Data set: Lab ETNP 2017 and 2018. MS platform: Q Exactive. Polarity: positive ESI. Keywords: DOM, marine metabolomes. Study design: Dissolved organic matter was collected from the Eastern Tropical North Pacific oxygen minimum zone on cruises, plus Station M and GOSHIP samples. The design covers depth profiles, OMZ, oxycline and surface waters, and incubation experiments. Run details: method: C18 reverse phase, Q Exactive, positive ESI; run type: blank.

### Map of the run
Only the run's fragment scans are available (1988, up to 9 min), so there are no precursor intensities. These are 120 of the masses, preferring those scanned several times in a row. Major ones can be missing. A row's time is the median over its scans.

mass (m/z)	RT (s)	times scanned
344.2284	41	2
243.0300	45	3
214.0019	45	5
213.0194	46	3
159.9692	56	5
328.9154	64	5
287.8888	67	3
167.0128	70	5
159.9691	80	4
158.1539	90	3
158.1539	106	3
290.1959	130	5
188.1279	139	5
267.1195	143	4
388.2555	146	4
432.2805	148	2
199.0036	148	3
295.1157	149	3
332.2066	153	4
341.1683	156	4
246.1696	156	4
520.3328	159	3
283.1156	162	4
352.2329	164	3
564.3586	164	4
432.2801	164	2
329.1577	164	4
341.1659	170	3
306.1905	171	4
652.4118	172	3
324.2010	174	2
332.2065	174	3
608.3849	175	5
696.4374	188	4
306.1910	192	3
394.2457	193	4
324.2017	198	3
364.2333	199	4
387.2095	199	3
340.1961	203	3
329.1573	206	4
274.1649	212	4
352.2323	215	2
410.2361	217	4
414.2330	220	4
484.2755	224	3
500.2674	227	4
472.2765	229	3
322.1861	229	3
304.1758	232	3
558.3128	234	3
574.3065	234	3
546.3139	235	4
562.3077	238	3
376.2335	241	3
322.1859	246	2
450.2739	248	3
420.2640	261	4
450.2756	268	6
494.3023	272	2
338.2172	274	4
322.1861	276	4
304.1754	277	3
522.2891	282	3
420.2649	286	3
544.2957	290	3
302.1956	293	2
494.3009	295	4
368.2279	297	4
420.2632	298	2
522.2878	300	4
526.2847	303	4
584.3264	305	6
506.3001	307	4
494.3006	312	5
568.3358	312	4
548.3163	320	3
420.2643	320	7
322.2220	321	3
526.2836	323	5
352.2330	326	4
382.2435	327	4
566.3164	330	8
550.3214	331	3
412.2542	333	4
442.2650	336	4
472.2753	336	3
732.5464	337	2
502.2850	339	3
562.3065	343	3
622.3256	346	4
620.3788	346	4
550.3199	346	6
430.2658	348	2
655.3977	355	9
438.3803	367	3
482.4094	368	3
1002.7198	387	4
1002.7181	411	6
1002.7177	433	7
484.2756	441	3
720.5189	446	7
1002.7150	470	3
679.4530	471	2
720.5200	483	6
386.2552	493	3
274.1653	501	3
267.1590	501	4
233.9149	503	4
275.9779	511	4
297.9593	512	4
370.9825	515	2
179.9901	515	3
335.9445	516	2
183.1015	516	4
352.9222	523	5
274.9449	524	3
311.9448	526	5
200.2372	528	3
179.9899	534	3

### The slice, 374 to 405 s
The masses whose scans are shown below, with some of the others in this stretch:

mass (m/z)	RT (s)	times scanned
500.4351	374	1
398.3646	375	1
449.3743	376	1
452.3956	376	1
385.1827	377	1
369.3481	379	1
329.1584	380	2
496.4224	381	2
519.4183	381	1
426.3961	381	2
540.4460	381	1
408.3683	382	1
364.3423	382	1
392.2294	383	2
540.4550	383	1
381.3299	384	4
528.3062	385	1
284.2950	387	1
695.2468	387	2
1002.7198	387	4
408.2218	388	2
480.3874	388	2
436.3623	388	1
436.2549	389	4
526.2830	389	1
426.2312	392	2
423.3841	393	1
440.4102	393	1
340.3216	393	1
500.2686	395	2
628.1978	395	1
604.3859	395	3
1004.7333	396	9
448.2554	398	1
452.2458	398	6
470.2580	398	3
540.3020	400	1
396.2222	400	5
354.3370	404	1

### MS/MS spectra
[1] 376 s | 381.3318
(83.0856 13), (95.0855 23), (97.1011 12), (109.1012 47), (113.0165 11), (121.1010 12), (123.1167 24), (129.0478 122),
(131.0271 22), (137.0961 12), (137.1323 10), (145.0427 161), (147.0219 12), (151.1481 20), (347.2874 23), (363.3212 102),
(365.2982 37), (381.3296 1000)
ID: Mass differences fit H2O to 363.3212. Low-mass fragments fit 151.1481 C11H19+, 137.1323 C10H17+, 109.1012 C8H13+, 97.1011 C7H13+, 95.0855 C7H11+, 83.0856 C6H11+.

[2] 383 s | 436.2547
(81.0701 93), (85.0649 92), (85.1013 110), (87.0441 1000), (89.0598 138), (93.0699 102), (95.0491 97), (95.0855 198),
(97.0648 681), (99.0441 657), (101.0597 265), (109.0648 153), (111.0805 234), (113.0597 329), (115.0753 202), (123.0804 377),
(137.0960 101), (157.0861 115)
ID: C20H38NO9+; most likely C20H34O9 as [M+NH4]+. No structure assigned.
Annotated peaks:
- 157.0861 = C8H13O3+
- 115.0753 = C6H11O2+
- 113.0597 = C6H9O2+
- 111.0805 = C7H11O+
- 109.0648 = C7H9O+
- 101.0597 = C5H9O2+
- 99.0441 = C5H7O2+
- 97.0648 = C6H9O+
- 95.0855 = C7H11+
- 95.0491 = C6H7O+
- 93.0699 = C7H9+
- 89.0598 = C4H9O2+
- 87.0441 = C4H7O2+
- 85.1013 = C6H13+
- 85.0649 = C5H9O+
- 81.0701 = C6H9+

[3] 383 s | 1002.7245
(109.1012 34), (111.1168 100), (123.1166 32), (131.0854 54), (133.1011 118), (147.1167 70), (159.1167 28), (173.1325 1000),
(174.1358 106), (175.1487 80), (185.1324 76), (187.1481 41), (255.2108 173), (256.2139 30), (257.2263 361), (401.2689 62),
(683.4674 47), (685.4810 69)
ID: Tentative composition C65H96NO7+.
Annotated peaks:
- 685.4810 = C45H65O5+
- 683.4674 = C45H63O5+
- 401.2689 = C25H37O4+
- 257.2263 = C19H29+
- 255.2108 = C19H27+
- 187.1481 = C14H19+
- 185.1324 = C14H17+
- 175.1487 = C13H19+
- 173.1325 = C13H17+
- 147.1167 = C11H15+
- 133.1011 = C10H13+
- 131.0854 = C10H11+
- 111.1168 = C8H15+

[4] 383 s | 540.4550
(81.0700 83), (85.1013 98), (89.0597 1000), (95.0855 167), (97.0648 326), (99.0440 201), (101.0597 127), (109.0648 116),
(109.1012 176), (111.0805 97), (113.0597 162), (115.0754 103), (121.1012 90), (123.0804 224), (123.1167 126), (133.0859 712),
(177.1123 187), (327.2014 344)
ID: Low-mass fragments fit 133.0859 C6H13O3+, 115.0754 C6H11O2+, 113.0597 C6H9O2+, 111.0805 C7H11O+, 109.1012 C8H13+, 109.0648 C7H9O+, 101.0597 C5H9O2+, 99.0440 C5H7O2+, 97.0648 C6H9O+, 95.0855 C7H11+, 89.0597 C4H9O2+, 85.1013 C6H13+, 81.0700 C6H9+. Often a marker: 133.0859 (polyethylene glycol unit), 89.0597 (polyethylene glycol unit); isomers are possible.

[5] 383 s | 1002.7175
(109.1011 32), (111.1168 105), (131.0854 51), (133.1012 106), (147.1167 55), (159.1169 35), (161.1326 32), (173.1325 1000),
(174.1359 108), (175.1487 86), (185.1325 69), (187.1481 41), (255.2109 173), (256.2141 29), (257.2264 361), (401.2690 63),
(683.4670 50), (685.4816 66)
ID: Low-mass fragments fit 173.1325 C13H17+, 147.1167 C11H15+, 133.1012 C10H13+, 131.0854 C10H11+, 111.1168 C8H15+.

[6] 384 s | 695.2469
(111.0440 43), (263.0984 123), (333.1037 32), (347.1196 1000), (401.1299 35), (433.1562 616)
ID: Candidate ion formulas, none certain: C33H44O14P+, score 0.32.

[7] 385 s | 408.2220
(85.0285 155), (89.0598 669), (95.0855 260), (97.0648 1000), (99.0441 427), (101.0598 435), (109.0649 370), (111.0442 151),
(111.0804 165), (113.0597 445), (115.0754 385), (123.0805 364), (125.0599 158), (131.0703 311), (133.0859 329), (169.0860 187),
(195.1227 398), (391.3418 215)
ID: Tentative composition C18H34NO9+.
Annotated peaks:
- 195.1227 = C8H19O5+
- 133.0859 = C6H13O3+
- 115.0754 = C6H11O2+
- 113.0597 = C6H9O2+
- 111.0804 = C7H11O+
- 111.0442 = C6H7O2+
- 109.0649 = C7H9O+
- 101.0598 = C5H9O2+
- 99.0441 = C5H7O2+
- 97.0648 = C6H9O+
- 95.0855 = C7H11+
- 89.0598 = C4H9O2+
- 85.0285 = C4H5O2+

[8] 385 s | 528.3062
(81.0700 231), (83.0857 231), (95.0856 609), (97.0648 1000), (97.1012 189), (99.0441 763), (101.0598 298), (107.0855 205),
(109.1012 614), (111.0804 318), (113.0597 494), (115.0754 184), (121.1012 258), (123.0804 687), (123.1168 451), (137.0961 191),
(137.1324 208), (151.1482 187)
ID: Candidate ion formulas, none certain: C29H42N3O6+, score 0.26. Low-mass fragments fit 151.1482 C11H19+, 137.1324 C10H17+, 115.0754 C6H11O2+, 113.0597 C6H9O2+, 111.0804 C7H11O+, 109.1012 C8H13+, 107.0855 C8H11+, 101.0598 C5H9O2+, 99.0441 C5H7O2+, 97.1012 C7H13+, 97.0648 C6H9O+, 95.0856 C7H11+, 83.0857 C6H11+, 81.0700 C6H9+.

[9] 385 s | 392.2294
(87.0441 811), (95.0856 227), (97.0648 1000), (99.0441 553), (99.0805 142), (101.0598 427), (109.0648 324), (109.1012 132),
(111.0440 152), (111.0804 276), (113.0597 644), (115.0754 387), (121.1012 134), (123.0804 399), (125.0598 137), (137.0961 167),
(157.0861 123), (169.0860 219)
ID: Tentative composition C18H34NO8+.
Annotated peaks:
- 157.0861 = C8H13O3+
- 115.0754 = C6H11O2+
- 113.0597 = C6H9O2+
- 111.0804 = C7H11O+
- 111.0440 = C6H7O2+
- 109.1012 = C8H13+
- 109.0648 = C7H9O+
- 101.0598 = C5H9O2+
- 99.0805 = C6H11O+
- 99.0441 = C5H7O2+
- 97.0648 = C6H9O+
- 95.0856 = C7H11+
- 87.0441 = C4H7O2+

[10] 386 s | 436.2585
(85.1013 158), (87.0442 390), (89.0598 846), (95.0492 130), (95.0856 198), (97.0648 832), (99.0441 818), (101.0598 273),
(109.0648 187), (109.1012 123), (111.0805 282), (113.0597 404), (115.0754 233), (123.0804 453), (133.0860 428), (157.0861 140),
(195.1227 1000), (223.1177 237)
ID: Low-mass fragments fit 157.0861 C8H13O3+, 133.0860 C6H13O3+, 115.0754 C6H11O2+, 113.0597 C6H9O2+, 111.0805 C7H11O+, 109.1012 C8H13+, 109.0648 C7H9O+, 101.0598 C5H9O2+, 99.0441 C5H7O2+, 97.0648 C6H9O+, 95.0856 C7H11+, 95.0492 C6H7O+, 89.0598 C4H9O2+, 87.0442 C4H7O2+, 85.1013 C6H13+. Often a marker: 133.0860 (polyethylene glycol unit), 89.0598 (polyethylene glycol unit); isomers are possible.

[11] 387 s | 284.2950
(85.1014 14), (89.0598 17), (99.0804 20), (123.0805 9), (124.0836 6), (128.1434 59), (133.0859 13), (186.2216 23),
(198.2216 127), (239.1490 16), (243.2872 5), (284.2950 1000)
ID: C18H38NO+; most likely C18H37NO as [M+H]+. No structure assigned.
Annotated peaks:
- 284.2950 = precursor
- 198.2216 = C13H28N+ (C5H10O lost)
- 186.2216 = C12H28N+ (C6H10O lost)
- 128.1434 = C8H18N+
- 99.0804 = C6H11O+
- 85.1014 = C6H13+

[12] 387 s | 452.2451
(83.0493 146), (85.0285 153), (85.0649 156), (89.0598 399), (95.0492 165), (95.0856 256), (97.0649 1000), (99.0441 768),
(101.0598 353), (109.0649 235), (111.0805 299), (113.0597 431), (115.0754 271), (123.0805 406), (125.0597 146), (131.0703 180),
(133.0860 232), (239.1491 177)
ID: Candidate ion formulas, none certain: C24H38NO5S+, score 0.13. Low-mass fragments fit 133.0860 C6H13O3+, 115.0754 C6H11O2+, 113.0597 C6H9O2+, 111.0805 C7H11O+, 109.0649 C7H9O+, 101.0598 C5H9O2+, 99.0441 C5H7O2+, 97.0649 C6H9O+, 95.0856 C7H11+, 95.0492 C6H7O+, 89.0598 C4H9O2+, 85.0649 C5H9O+, 85.0285 C4H5O2+, 83.0493 C5H7O+. Often a marker: 133.0860 (polyethylene glycol unit), 89.0598 (polyethylene glycol unit); isomers are possible.

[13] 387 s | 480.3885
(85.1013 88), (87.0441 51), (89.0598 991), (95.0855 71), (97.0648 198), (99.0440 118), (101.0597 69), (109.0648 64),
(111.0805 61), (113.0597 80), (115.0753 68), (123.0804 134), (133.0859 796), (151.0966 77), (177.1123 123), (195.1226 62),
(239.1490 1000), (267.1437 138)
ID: Tentative composition C25H54NO7+. This ion alone may not settle the call.
Annotated peaks:
- 267.1437 = C11H23O7+
- 239.1490 = C10H23O6+
- 195.1226 = C8H19O5+
- 151.0966 = C6H15O4+
- 115.0753 = C6H11O2+
- 113.0597 = C6H9O2+
- 111.0805 = C7H11O+
- 109.0648 = C7H9O+
- 101.0597 = C5H9O2+
- 99.0440 = C5H7O2+
- 97.0648 = C6H9O+
- 95.0855 = C7H11+
- 87.0441 = C4H7O2+
- 85.1013 = C6H13+

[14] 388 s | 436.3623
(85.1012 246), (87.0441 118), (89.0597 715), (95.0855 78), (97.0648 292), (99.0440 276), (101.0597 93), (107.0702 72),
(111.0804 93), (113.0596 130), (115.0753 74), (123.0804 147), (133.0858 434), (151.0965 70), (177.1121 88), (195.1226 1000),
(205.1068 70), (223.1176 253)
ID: Candidate ion formulas, none certain: C23H50NO6+, score 0.57. If right, neutral C23H46O6, [M+NH4]+. Assuming C23H50NO6+: assigned ions: 223.1176 C9H19O6+, 205.1068 C9H17O5+, 195.1226 C8H19O5+, 151.0965 C6H15O4+, 115.0753 C6H11O2+, 113.0596 C6H9O2+, 111.0804 C7H11O+, 107.0702 C4H11O3+, 101.0597 C5H9O2+, 99.0440 C5H7O2+, 97.0648 C6H9O+, 95.0855 C7H11+, 87.0441 C4H7O2+, 85.1012 C6H13+.

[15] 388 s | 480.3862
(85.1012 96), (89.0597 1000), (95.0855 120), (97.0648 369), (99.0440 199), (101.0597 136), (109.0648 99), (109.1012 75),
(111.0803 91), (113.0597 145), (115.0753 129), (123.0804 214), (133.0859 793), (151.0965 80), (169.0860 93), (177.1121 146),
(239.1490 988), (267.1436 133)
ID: Low-mass fragments fit 151.0965 C6H15O4+, 133.0859 C6H13O3+, 115.0753 C6H11O2+, 113.0597 C6H9O2+, 111.0803 C7H11O+, 109.1012 C8H13+, 109.0648 C7H9O+, 101.0597 C5H9O2+, 99.0440 C5H7O2+, 97.0648 C6H9O+, 95.0855 C7H11+, 89.0597 C4H9O2+, 85.1012 C6H13+. Often a marker: 133.0859 (polyethylene glycol unit), 89.0597 (polyethylene glycol unit); isomers are possible.

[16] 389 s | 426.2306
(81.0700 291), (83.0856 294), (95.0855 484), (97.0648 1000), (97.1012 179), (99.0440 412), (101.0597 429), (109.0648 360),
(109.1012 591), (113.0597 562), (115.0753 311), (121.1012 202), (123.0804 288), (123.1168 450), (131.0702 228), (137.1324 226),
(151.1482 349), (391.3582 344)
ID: Candidate ion formulas, none certain: C22H36NO5S+, score 0.75. Assuming C22H36NO5S+: assigned ions: 151.1482 C11H19+, 137.1324 C10H17+, 115.0753 C6H11O2+, 113.0597 C6H9O2+, 109.1012 C8H13+, 109.0648 C7H9O+, 101.0597 C5H9O2+, 99.0440 C5H7O2+, 97.1012 C7H13+, 97.0648 C6H9O+, 95.0855 C7H11+, 83.0856 C6H11+, 81.0700 C6H9+.

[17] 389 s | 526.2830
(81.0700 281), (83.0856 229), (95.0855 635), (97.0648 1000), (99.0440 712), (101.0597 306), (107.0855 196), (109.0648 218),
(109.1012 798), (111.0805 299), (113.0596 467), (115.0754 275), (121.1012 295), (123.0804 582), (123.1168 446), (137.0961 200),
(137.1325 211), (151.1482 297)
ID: Candidate ion formulas, none certain: C27H44NO7S+, score 0.81. Assuming C27H44NO7S+: assigned ions: 151.1482 C11H19+, 137.1325 C10H17+, 115.0754 C6H11O2+, 113.0596 C6H9O2+, 111.0805 C7H11O+, 109.1012 C8H13+, 109.0648 C7H9O+, 107.0855 C8H11+, 101.0597 C5H9O2+, 99.0440 C5H7O2+, 97.0648 C6H9O+, 95.0855 C7H11+, 83.0856 C6H11+, 81.0700 C6H9+.

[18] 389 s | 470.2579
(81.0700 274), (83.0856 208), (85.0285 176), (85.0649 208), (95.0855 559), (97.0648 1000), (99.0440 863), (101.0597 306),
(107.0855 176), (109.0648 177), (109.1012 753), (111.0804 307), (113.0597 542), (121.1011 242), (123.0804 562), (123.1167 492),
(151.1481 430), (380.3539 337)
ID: Candidate ion formulas, none certain: C20H40NO11+, score 0.22. Low-mass fragments fit 151.1481 C11H19+, 113.0597 C6H9O2+, 111.0804 C7H11O+, 109.1012 C8H13+, 109.0648 C7H9O+, 107.0855 C8H11+, 101.0597 C5H9O2+, 99.0440 C5H7O2+, 97.0648 C6H9O+, 95.0855 C7H11+, 85.0649 C5H9O+, 85.0285 C4H5O2+, 83.0856 C6H11+, 81.0700 C6H9+.

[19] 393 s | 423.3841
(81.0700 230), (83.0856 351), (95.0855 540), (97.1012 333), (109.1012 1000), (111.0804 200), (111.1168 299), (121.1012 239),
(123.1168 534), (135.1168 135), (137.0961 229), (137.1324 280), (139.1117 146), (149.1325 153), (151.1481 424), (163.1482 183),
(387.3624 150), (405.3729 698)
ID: Tentative composition C27H51O3+.
Annotated peaks:
- 405.3729 = C27H49O2+ (H2O lost)
- 387.3624 = C27H47O+ (2 H2O lost)
- 163.1482 = C12H19+
- 151.1481 = C11H19+
- 149.1325 = C11H17+
- 139.1117 = C9H15O+
- 137.1324 = C10H17+
- 135.1168 = C10H15+
- 111.1168 = C8H15+
- 111.0804 = C7H11O+
- 109.1012 = C8H13+
- 97.1012 = C7H13+
- 95.0855 = C7H11+
- 83.0856 = C6H11+
- 81.0700 = C6H9+

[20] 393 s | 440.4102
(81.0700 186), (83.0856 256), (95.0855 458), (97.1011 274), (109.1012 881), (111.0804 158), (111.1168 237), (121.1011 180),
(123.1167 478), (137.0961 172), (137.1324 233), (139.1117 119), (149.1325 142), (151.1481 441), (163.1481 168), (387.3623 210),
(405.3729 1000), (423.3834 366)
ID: The ion is C27H54NO3+.
Annotated peaks:
- 423.3834 = C27H51O3+ (NH3 lost)
- 405.3729 = C27H49O2+ (H2O + NH3 lost)
- 387.3623 = C27H47O+ (2 H2O + NH3 lost)
- 163.1481 = C12H19+
- 151.1481 = C11H19+
- 149.1325 = C11H17+
- 139.1117 = C9H15O+
- 137.1324 = C10H17+
- 111.1168 = C8H15+
- 111.0804 = C7H11O+
- 109.1012 = C8H13+
- 97.1011 = C7H13+
- 95.0855 = C7H11+
- 83.0856 = C6H11+
- 81.0700 = C6H9+

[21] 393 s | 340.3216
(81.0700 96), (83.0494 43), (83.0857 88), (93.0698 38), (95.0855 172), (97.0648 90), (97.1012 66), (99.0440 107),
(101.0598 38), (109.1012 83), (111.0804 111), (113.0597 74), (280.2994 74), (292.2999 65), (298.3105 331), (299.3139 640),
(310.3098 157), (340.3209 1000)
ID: Tentative composition C21H42NO2+.
Annotated peaks:
- 340.3209 = precursor
- 310.3098 = C20H40NO+ (CH2O lost)
- 298.3105 = C19H40NO+ (C2H2O lost)
- 292.2999 = C20H38N+ (CH4O2 lost)
- 280.2994 = C19H38N+ (C2H4O2 lost)
- 113.0597 = C6H9O2+
- 111.0804 = C7H11O+
- 109.1012 = C8H13+
- 101.0598 = C5H9O2+
- 99.0440 = C5H7O2+
- 97.1012 = C7H13+
- 97.0648 = C6H9O+
- 95.0855 = C7H11+
- 93.0698 = C7H9+
- 83.0857 = C6H11+
- 83.0494 = C5H7O+
- 81.0700 = C6H9+

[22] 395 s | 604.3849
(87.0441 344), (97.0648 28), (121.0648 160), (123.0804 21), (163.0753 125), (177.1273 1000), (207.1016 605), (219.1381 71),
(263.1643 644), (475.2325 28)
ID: [M+NH4]+ of C34H50O8, probably Cc1cc(CCC(=O)OCCOCCOCCOC(=O)CCc2cc(C)c(O)c(C(C)(C)C)c2)cc(C(C)(C)C)c1O. Class: Benzene and substituted derivatives.
Structure candidates for C34H50O8 [M+NH4]+, most likely first:
- Cc1cc(CCC(=O)OCCOCCOCCOC(=O)CCc2cc(C)c(O)c(C(C)(C)C)c2)cc(C(C)(C)C)c1O: 71%
- other: 29%
Annotated peaks:
- 263.1643 = C16H23O3+
- 219.1381 = C14H19O2+
- 207.1016 = C12H15O3+
- 177.1273 = C12H17O+
- 163.0753 = C10H11O2+
- 121.0648 = C8H9O+
- 87.0441 = C4H7O2+

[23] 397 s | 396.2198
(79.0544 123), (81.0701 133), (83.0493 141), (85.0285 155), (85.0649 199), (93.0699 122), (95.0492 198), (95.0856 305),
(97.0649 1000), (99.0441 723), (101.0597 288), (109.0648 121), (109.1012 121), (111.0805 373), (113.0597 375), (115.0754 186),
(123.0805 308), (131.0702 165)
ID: Candidate ion formulas, none certain: C21H34NO4S+, score 0.84. If right, neutral C21H33NO4S, [M+H]+. Assuming C21H34NO4S+: peaks explained: 115.0754 C6H11O2+, 113.0597 C6H9O2+, 111.0805 C7H11O+, 109.1012 C8H13+, 109.0648 C7H9O+, 101.0597 C5H9O2+, 99.0441 C5H7O2+, 97.0649 C6H9O+, 95.0856 C7H11+, 95.0492 C6H7O+, 93.0699 C7H9+, 85.0649 C5H9O+, 85.0285 C4H5O2+, 83.0493 C5H7O+, 81.0701 C6H9+, 79.0544 C6H7+.

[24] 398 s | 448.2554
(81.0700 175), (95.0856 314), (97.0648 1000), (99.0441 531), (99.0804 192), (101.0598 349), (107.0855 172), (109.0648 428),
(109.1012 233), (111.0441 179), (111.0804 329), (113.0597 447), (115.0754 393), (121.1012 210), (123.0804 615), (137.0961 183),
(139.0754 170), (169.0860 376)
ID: Tentative composition C21H38NO9+. This ion alone may not settle the call.
Annotated peaks:
- 115.0754 = C6H11O2+
- 113.0597 = C6H9O2+
- 111.0804 = C7H11O+
- 111.0441 = C6H7O2+
- 109.1012 = C8H13+
- 109.0648 = C7H9O+
- 107.0855 = C8H11+
- 101.0598 = C5H9O2+
- 99.0804 = C6H11O+
- 99.0441 = C5H7O2+
- 97.0648 = C6H9O+
- 95.0856 = C7H11+
- 81.0700 = C6H9+

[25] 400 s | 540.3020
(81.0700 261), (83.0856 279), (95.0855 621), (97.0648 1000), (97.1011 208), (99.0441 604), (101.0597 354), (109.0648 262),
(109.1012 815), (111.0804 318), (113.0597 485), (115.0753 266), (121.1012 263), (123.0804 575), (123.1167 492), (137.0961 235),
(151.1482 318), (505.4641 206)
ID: Candidate ion formulas, none certain: C24H46NO12+, score 0.79. If right, neutral C24H42O12, [M+NH4]+. Assuming C24H46NO12+: peaks explained: 151.1482 C11H19+, 115.0753 C6H11O2+, 113.0597 C6H9O2+, 111.0804 C7H11O+, 109.1012 C8H13+, 109.0648 C7H9O+, 101.0597 C5H9O2+, 99.0441 C5H7O2+, 97.1011 C7H13+, 97.0648 C6H9O+, 95.0855 C7H11+, 83.0856 C6H11+, 81.0700 C6H9+.

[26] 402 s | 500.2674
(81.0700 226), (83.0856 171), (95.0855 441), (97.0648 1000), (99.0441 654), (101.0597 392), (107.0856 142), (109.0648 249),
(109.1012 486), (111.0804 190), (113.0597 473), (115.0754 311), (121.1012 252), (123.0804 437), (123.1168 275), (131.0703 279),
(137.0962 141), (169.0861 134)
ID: Candidate ion formulas, none certain: C25H42NO7S+, score 0.82. Assuming C25H42NO7S+: fragments: 115.0754 C6H11O2+, 113.0597 C6H9O2+, 111.0804 C7H11O+, 109.1012 C8H13+, 109.0648 C7H9O+, 107.0856 C8H11+, 101.0597 C5H9O2+, 99.0441 C5H7O2+, 97.0648 C6H9O+, 95.0855 C7H11+, 83.0856 C6H11+, 81.0700 C6H9+.

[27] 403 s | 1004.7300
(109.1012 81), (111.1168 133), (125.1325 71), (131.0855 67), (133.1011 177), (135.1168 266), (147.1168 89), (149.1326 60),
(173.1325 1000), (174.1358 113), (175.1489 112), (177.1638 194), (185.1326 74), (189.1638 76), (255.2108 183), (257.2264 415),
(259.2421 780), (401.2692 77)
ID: Tentative composition C65H98NO7+.
Annotated peaks:
- 401.2692 = C25H37O4+
- 259.2421 = C19H31+
- 257.2264 = C19H29+
- 255.2108 = C19H27+
- 189.1638 = C14H21+
- 185.1326 = C14H17+
- 177.1638 = C13H21+
- 175.1489 = C13H19+
- 173.1325 = C13H17+
- 149.1326 = C11H17+
- 147.1168 = C11H15+
- 135.1168 = C10H15+
- 133.1011 = C10H13+
- 131.0855 = C10H11+
- 125.1325 = C9H17+
- 111.1168 = C8H15+
- 109.1012 = C8H13+

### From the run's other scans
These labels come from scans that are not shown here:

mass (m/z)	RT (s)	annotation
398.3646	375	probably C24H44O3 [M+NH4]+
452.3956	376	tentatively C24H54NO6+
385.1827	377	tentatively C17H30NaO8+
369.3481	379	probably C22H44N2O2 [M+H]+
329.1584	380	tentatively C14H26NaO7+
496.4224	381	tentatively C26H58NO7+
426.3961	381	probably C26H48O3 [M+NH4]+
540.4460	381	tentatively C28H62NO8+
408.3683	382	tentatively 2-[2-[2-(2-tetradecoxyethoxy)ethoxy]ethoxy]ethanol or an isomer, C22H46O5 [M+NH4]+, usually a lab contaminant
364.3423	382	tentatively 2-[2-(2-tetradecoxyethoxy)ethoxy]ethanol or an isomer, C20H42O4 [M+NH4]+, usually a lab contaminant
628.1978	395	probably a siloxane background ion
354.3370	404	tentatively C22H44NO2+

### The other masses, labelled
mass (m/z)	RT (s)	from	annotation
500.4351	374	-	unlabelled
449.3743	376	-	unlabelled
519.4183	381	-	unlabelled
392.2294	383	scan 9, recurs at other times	tentatively C18H34NO8+ (perhaps background, or a peak's tail)
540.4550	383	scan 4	unlabelled
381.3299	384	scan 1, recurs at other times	unlabelled (perhaps background, or a peak's tail)
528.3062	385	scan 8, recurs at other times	unlabelled (perhaps background, or a peak's tail)
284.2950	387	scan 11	probably C18H37NO [M+H]+
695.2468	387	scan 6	unlabelled
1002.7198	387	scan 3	tentatively C65H96NO7+
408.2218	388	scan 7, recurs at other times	tentatively C18H34NO9+ (perhaps background, or a peak's tail)
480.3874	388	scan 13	tentatively C25H54NO7+
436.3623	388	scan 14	unlabelled
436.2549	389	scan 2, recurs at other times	probably C20H34O9 [M+NH4]+ (perhaps background, or a peak's tail)
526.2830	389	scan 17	unlabelled
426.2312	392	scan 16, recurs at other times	unlabelled (perhaps background, or a peak's tail)
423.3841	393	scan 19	tentatively C27H51O3+
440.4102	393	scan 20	C27H54NO3+
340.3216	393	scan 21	tentatively C21H42NO2+
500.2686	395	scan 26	unlabelled
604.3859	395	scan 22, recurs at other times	likely Cc1cc(CCC(=O)OCCOCCOCCOC(=O)CCc2cc(C)c(O)c(C(C)(C)C)c2)cc(C(C)(C)C)c1O, C34H50O8 [M+NH4]+, usually a lab contaminant (perhaps background, or a peak's tail)
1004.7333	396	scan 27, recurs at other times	tentatively C65H98NO7+ (perhaps background, or a peak's tail)
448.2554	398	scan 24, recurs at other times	tentatively C21H38NO9+ (perhaps background, or a peak's tail)
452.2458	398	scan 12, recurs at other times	unlabelled (perhaps background, or a peak's tail)
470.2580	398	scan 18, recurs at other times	unlabelled (perhaps background, or a peak's tail)
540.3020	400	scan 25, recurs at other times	unlabelled (perhaps background, or a peak's tail)
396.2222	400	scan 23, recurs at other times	unlabelled (perhaps background, or a peak's tail)